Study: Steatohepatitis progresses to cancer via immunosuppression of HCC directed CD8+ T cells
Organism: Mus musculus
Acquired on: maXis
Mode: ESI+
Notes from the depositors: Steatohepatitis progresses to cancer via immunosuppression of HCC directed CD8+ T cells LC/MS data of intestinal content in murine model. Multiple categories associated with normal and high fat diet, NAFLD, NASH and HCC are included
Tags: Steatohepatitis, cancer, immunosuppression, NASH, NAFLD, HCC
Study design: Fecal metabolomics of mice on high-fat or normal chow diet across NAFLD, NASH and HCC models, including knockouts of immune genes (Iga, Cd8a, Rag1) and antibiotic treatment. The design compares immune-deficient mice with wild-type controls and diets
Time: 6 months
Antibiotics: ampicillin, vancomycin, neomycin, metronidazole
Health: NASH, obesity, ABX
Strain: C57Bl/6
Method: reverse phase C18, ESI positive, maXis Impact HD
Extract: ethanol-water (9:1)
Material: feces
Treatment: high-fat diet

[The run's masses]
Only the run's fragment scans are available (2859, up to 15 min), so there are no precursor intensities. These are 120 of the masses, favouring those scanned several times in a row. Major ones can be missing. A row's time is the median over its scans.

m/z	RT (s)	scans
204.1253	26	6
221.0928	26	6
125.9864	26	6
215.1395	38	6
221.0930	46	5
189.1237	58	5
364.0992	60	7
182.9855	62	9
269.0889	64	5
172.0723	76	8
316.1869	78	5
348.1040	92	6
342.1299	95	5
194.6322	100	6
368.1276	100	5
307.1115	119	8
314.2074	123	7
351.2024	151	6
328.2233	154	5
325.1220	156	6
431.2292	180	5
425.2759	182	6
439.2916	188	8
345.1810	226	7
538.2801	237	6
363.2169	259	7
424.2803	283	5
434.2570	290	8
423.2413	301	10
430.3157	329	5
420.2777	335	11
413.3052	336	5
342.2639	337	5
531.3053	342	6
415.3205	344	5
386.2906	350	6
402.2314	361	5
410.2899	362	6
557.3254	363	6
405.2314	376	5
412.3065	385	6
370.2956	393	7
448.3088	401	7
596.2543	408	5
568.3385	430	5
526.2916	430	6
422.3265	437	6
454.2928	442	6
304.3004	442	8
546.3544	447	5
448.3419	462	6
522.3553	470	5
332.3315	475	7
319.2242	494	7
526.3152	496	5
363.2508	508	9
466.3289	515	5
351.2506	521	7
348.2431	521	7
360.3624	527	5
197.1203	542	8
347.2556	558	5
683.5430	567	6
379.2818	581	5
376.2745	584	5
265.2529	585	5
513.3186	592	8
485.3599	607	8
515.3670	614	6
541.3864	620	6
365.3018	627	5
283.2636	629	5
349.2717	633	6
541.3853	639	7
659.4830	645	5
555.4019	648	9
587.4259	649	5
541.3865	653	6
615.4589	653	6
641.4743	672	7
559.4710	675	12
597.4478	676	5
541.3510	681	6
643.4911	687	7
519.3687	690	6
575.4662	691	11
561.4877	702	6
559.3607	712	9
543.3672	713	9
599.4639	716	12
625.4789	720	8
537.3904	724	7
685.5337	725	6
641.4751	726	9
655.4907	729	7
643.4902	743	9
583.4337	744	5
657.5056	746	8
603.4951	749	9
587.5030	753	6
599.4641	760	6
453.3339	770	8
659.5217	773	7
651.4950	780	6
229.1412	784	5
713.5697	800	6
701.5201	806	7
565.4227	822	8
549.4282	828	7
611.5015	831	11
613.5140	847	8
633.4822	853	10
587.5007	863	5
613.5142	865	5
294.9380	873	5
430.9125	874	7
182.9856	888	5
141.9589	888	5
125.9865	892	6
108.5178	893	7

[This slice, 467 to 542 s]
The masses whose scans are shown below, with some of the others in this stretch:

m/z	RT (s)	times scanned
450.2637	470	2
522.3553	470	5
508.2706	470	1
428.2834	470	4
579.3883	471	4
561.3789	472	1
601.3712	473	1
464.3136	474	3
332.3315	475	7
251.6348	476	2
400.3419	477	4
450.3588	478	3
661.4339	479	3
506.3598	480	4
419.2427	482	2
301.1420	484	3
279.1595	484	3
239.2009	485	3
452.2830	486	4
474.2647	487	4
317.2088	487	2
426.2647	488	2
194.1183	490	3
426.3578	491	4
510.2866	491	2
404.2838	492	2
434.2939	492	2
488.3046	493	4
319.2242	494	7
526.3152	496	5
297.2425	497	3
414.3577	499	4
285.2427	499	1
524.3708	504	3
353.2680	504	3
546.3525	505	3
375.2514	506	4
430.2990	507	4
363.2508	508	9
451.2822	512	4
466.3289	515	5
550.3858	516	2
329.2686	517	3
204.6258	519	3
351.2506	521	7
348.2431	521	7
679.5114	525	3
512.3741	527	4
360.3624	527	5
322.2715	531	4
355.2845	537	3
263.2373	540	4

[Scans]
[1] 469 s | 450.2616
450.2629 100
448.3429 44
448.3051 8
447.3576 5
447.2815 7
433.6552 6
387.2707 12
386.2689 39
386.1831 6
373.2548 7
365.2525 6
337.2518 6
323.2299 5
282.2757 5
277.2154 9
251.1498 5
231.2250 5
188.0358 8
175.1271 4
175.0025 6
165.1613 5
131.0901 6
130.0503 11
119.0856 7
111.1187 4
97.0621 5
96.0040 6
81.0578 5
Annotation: Small ions: 130.0503 C5H8NO3+, 119.0856 C9H11+. Formula: undetermined. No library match.

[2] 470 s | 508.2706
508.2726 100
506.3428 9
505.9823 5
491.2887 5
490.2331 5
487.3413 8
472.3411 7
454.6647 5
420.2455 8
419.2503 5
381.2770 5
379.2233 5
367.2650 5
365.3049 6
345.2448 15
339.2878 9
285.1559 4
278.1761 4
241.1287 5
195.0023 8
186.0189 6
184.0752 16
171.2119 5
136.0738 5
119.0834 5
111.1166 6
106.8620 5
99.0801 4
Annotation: Small ions: 111.1166 C8H15+, 99.0801 C6H11O+. Formula: undetermined. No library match.

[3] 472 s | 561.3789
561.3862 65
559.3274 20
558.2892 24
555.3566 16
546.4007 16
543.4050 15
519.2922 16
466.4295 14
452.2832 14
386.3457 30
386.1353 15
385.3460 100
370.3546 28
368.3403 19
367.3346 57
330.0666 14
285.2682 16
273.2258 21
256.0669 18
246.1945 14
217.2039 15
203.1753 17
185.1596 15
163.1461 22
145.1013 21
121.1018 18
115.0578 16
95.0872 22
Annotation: Neutral losses: C6H8O6 to 385.3460. Small ions: 145.1013 C11H13+, 121.1018 C9H13+. Formula: undetermined. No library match.

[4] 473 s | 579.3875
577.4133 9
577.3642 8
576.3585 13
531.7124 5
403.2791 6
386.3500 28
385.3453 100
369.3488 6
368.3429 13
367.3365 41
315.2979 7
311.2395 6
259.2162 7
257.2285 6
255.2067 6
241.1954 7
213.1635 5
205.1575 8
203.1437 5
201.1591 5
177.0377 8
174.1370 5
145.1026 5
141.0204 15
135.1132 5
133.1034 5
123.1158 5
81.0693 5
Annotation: Ion C33H55O8+, likely [M+H]+ of C33H54O8; structure open. (p = 0.75). Likely class: Steroids and steroid derivatives. This scan alone may not settle the call.
Peak formulas, by exact mass: m/z 81.0693 C6H9+; m/z 203.1437 C14H19O+; m/z 213.1635 C16H21+; m/z 241.1954 C18H25+; m/z 367.3365 C27H43+; m/z 385.3453 C27H45O+

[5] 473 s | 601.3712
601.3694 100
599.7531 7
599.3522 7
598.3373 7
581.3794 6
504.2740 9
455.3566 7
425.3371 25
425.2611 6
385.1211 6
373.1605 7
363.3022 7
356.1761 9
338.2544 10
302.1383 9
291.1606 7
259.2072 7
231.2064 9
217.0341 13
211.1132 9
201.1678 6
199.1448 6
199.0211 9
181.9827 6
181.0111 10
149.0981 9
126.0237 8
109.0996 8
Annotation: Comes out with scan 4, and together they fit one molecule, C33H54O8, as [M+H]+ there and [M+Na]+ here. So this ion is probably C33H54NaO8+.

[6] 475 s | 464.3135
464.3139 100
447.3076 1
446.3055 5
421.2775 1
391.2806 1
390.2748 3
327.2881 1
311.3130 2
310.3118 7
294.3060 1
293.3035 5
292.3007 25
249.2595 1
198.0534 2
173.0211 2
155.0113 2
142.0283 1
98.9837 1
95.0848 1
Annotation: Ion C23H47NO6P+, likely [M+H]+ of C23H46NO6P; structure open. (p = 0.98). Likely class: Glycerophospholipids.
Structure candidates for C23H46NO6P [M+H]+, most likely first: CCCCCC=CCC=CCCCCCCCCNCCOP(=O)(O)OCC(O)CO (in silico), p=0.14; something else, p=0.86
Peak formulas, by exact mass: m/z 155.0113 C3H8O5P+; m/z 173.0211 C3H10O6P+; m/z 198.0534 C5H13NO5P+; m/z 292.3007 C20H38N+; m/z 464.3139 precursor

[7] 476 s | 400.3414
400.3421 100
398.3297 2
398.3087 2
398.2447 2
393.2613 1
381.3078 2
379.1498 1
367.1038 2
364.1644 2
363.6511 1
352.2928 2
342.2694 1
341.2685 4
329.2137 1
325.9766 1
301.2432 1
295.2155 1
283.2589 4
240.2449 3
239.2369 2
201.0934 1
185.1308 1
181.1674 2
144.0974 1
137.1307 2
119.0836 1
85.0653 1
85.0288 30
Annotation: Composition C23H46NO4+; not identified further. (p = 0.99). Likely class: Fatty Acyls.
Peak formulas, by exact mass: m/z 85.0288 C4H5O2+; m/z 239.2369 C16H31O+; m/z 341.2685 C20H37O4+ (C3H9N lost); m/z 400.3421 precursor

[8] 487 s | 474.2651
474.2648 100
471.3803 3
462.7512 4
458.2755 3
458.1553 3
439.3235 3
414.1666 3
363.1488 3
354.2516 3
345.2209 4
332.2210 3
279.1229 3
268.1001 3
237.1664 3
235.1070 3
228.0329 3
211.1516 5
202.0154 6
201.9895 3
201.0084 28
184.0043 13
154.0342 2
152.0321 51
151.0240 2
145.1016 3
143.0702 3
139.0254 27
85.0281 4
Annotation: Ion C25H41NNaO4S+, likely [M+Na]+ of C25H41NO4S; structure open. (p = 0.81).
Structure candidates for C25H41NO4S [M+Na]+, most likely first: CC(=O)NC(CS(=O)CC=C(C)CCC=C(C)CCC=C(C)CCC=C(C)C)C(=O)O, p=0.48; something else, p=0.52
Peak formulas, by exact mass: m/z 85.0281 C4H5O2+; m/z 143.0702 C7H11O3+; m/z 145.1016 C11H13+; m/z 152.0321 C5H7NNaO3+; m/z 184.0043 C5H7NNaO3S+; m/z 201.0084 C7H7NO4S+•; m/z 202.0154 C5H9NNaO4S+; m/z 211.1516 C13H23S+; m/z 228.0329 C9H10NO4S+; m/z 237.1664 C15H25S+; m/z 268.1001 C13H18NO3S+; m/z 332.2210 C20H30NO3+; m/z 474.2648 precursor

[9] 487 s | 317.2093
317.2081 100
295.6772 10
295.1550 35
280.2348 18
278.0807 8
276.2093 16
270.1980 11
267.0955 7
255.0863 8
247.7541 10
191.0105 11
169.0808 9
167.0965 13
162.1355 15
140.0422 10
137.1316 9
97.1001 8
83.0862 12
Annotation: Best ion formula, uncertain: C18H30NaO3+. This ion alone may not settle the call.

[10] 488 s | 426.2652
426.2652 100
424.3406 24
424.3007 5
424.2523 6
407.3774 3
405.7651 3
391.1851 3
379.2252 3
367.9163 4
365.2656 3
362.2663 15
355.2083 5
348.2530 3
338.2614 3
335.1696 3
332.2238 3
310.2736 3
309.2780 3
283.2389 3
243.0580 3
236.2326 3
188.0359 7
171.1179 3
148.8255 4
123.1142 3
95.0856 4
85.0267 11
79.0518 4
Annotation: Best ion formula, uncertain: C21H41NNaO4S+. This ion alone may not settle the call.

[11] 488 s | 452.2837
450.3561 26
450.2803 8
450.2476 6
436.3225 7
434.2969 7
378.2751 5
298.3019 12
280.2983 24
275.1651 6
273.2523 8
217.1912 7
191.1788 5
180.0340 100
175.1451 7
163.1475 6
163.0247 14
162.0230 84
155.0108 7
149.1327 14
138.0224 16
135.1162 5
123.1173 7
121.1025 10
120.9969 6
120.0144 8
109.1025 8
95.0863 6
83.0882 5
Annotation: Comes out with scan 8, and together they fit one molecule, C25H41NO4S, as [M+Na]+ there and [M+H]+ here. That would make the ion C25H42NO4S+.

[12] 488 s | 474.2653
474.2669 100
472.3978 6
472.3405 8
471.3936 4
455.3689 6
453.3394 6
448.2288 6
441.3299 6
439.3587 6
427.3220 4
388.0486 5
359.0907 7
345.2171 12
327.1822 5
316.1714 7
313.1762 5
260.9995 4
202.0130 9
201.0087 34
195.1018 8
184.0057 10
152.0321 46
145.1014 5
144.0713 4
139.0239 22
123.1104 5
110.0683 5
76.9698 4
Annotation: Ion C25H41NNaO4S+, likely [M+Na]+ of C25H41NO4S; structure open. (p = 0.81). Likely class: Prenol lipids. This scan alone may not settle the call.
Structure candidates for C25H41NO4S [M+Na]+, most likely first: CC(=O)NC(CS(=O)CC=C(C)CCC=C(C)CCC=C(C)CCC=C(C)C)C(=O)O, p=0.39; something else, p=0.61
Peak formulas, by exact mass: m/z 76.9698 CHO2S+; m/z 145.1014 C11H13+; m/z 152.0321 C5H7NNaO3+; m/z 184.0057 C7H6NO3S+; m/z 195.1018 C11H15O3+; m/z 201.0087 C7H7NO4S+•; m/z 316.1714 C17H27NNaOS+; m/z 474.2669 precursor

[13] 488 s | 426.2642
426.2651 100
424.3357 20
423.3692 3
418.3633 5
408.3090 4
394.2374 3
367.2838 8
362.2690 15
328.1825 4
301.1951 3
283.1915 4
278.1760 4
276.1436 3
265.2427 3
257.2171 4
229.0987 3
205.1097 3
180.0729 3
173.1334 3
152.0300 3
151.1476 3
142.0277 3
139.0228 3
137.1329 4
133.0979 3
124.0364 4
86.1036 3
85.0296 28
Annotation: Best ion formula, uncertain: C21H41NNaO4S+. This ion alone may not settle the call.

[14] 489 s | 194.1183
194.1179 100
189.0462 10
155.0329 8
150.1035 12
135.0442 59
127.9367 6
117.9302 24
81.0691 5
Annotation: Best ion formula, uncertain: C11H16NO2+. This scan alone may not settle the call. (p = 0.85).
Peak formulas, by exact mass: m/z 81.0691 C6H9+; m/z 135.0442 C8H7O2+ (C3H9N lost); m/z 150.1035 C10H14O+•; m/z 194.1179 precursor

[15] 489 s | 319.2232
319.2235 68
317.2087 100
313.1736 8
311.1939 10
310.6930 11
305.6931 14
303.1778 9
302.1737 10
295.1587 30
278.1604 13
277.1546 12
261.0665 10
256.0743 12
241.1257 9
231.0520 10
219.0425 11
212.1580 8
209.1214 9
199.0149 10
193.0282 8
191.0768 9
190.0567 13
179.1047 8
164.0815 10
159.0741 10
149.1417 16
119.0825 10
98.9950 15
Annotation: Best ion formula, uncertain: C18H32NaO3+. This ion alone may not settle the call. Some main peaks are unassigned, so the spectrum may be mixed.

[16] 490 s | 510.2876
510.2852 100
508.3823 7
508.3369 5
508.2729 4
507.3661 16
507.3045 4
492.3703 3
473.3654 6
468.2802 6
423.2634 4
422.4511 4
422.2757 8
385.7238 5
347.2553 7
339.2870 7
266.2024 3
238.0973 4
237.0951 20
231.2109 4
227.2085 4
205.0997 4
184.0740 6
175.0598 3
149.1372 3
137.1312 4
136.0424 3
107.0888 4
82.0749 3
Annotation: Best ion formula, uncertain: C25H45NNaO6S+. This ion alone may not settle the call.

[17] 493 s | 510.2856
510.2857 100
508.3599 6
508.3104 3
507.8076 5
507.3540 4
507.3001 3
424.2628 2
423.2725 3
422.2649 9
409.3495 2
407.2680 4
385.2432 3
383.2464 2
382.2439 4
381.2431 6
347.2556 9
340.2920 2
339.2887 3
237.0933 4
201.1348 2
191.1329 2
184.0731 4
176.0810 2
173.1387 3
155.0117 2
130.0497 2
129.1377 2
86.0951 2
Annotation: Neutral losses: C5H7NO3 to 381.2431. Small ions: 130.0497 C5H8NO3+. Formula: undetermined. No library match.

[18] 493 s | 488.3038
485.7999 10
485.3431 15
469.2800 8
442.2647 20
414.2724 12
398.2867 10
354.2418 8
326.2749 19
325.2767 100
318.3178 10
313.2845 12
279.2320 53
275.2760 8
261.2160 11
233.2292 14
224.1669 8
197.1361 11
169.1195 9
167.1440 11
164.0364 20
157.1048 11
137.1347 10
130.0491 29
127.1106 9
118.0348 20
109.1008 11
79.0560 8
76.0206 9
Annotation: Best ion formula, uncertain: C25H46NO6S+. (p = 0.86).
Peak formulas, by exact mass: m/z 109.1008 C8H13+; m/z 130.0491 C5H8NO3+; m/z 157.1048 C9H17S+; m/z 167.1440 C11H19O+; m/z 197.1361 C12H21S+; m/z 279.2320 C18H31O2+; m/z 325.2767 C23H35N+•; m/z 354.2418 C23H32NO2+

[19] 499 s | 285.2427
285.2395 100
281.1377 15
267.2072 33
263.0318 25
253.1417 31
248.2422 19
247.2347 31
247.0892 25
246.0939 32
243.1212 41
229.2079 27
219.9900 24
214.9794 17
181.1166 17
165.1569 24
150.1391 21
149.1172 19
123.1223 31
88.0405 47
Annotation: Best ion formula, uncertain: C17H33O3+. This scan alone may not settle the call.

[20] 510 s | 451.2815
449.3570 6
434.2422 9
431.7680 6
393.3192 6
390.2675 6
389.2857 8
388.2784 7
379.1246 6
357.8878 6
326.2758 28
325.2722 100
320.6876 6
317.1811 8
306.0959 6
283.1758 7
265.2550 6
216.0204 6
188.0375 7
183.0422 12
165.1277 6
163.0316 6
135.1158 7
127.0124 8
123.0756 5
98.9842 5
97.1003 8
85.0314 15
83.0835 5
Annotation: Best ion formula, uncertain: C22H44O7P+.

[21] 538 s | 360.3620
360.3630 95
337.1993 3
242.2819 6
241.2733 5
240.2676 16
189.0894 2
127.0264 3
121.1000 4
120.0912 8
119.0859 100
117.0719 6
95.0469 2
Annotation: Composition C25H46N+; not identified further. This scan alone may not settle the call. (p = 0.97).
Peak formulas, by exact mass: m/z 119.0859 C9H11+; m/z 360.3630 precursor

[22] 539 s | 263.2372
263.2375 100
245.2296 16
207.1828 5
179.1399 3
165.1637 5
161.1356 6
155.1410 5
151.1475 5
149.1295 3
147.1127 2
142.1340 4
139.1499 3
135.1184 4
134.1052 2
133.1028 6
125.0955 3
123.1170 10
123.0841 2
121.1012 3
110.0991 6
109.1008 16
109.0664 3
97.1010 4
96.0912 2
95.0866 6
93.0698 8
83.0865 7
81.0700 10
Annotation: Composition C18H31O+; not identified further. This scan alone may not settle the call.

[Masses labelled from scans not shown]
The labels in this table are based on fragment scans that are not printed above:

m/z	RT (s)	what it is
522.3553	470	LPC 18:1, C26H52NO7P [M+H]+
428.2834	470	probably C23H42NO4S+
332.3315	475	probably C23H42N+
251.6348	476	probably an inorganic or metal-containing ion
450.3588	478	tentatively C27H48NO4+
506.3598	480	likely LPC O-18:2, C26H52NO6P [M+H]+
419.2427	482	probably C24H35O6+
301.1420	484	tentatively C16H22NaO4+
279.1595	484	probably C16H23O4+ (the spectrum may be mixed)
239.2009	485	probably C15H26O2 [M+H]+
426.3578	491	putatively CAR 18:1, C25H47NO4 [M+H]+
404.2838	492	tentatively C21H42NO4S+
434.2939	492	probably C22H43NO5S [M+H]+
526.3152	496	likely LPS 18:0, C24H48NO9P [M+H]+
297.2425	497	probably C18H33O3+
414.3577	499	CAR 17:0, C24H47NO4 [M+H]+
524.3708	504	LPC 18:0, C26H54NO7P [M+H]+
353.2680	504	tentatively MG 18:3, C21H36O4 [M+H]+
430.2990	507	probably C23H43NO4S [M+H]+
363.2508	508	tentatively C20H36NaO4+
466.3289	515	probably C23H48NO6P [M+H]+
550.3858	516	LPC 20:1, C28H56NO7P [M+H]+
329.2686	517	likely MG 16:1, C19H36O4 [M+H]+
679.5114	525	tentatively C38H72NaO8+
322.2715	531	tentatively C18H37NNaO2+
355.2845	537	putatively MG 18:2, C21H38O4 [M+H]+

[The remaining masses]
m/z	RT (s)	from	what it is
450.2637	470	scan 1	unassigned
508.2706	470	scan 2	unassigned
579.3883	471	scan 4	probably C33H54O8 [M+H]+
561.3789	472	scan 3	unassigned
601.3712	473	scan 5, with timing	probably [M+Na]+ of the molecule that gives 579.3883 (C33H54O8)
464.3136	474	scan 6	probably C23H46NO6P [M+H]+
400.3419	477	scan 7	C23H46NO4+
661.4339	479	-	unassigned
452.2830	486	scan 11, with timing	probably [M+H]+ of the molecule that gives 474.2647 (C25H41NO4S)
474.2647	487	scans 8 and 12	probably C25H41NO4S [M+Na]+
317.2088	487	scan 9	tentatively C18H30NaO3+
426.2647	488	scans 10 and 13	tentatively C21H41NNaO4S+
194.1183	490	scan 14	tentatively C11H16NO2+
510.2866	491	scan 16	tentatively C25H45NNaO6S+
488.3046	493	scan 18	tentatively C25H46NO6S+
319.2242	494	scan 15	tentatively C18H32NaO3+ (the spectrum may be mixed)
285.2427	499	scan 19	tentatively C17H33O3+
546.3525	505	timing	probably [M+Na]+ of the molecule that gives 524.3708 (LPC 18:0)
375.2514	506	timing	probably [M+Na]+ of the molecule that gives 353.2680 (tentatively MG 18:3)
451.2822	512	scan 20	tentatively C22H44O7P+
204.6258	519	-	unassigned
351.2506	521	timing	probably [M+Na]+ of the molecule that gives 329.2686 (likely MG 16:1)
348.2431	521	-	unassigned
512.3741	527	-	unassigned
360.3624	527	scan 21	probably C25H46N+
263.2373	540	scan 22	probably C18H31O+

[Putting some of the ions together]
- At 471 s, 2 masses probably come from one molecule, C33H54O8: 579.3883 [M+H]+ and 601.3712 [M+Na]+.
- At 487 s, 2 masses probably come from one molecule, C25H41NO4S: 474.2647 [M+Na]+ and 452.2830 [M+H]+.
- At 504 s, 2 masses probably come from one molecule, LPC 18:0 (C26H54NO7P): 524.3708 [M+H]+ and 546.3525 [M+Na]+.
- At 504 s, 2 masses probably come from one molecule, tentatively MG 18:3 (C21H36O4): 353.2680 [M+H]+ and 375.2514 [M+Na]+.
- At 517 s, 2 masses probably come from one molecule, likely MG 16:1 (C19H36O4): 329.2686 [M+H]+ and 351.2506 [M+Na]+.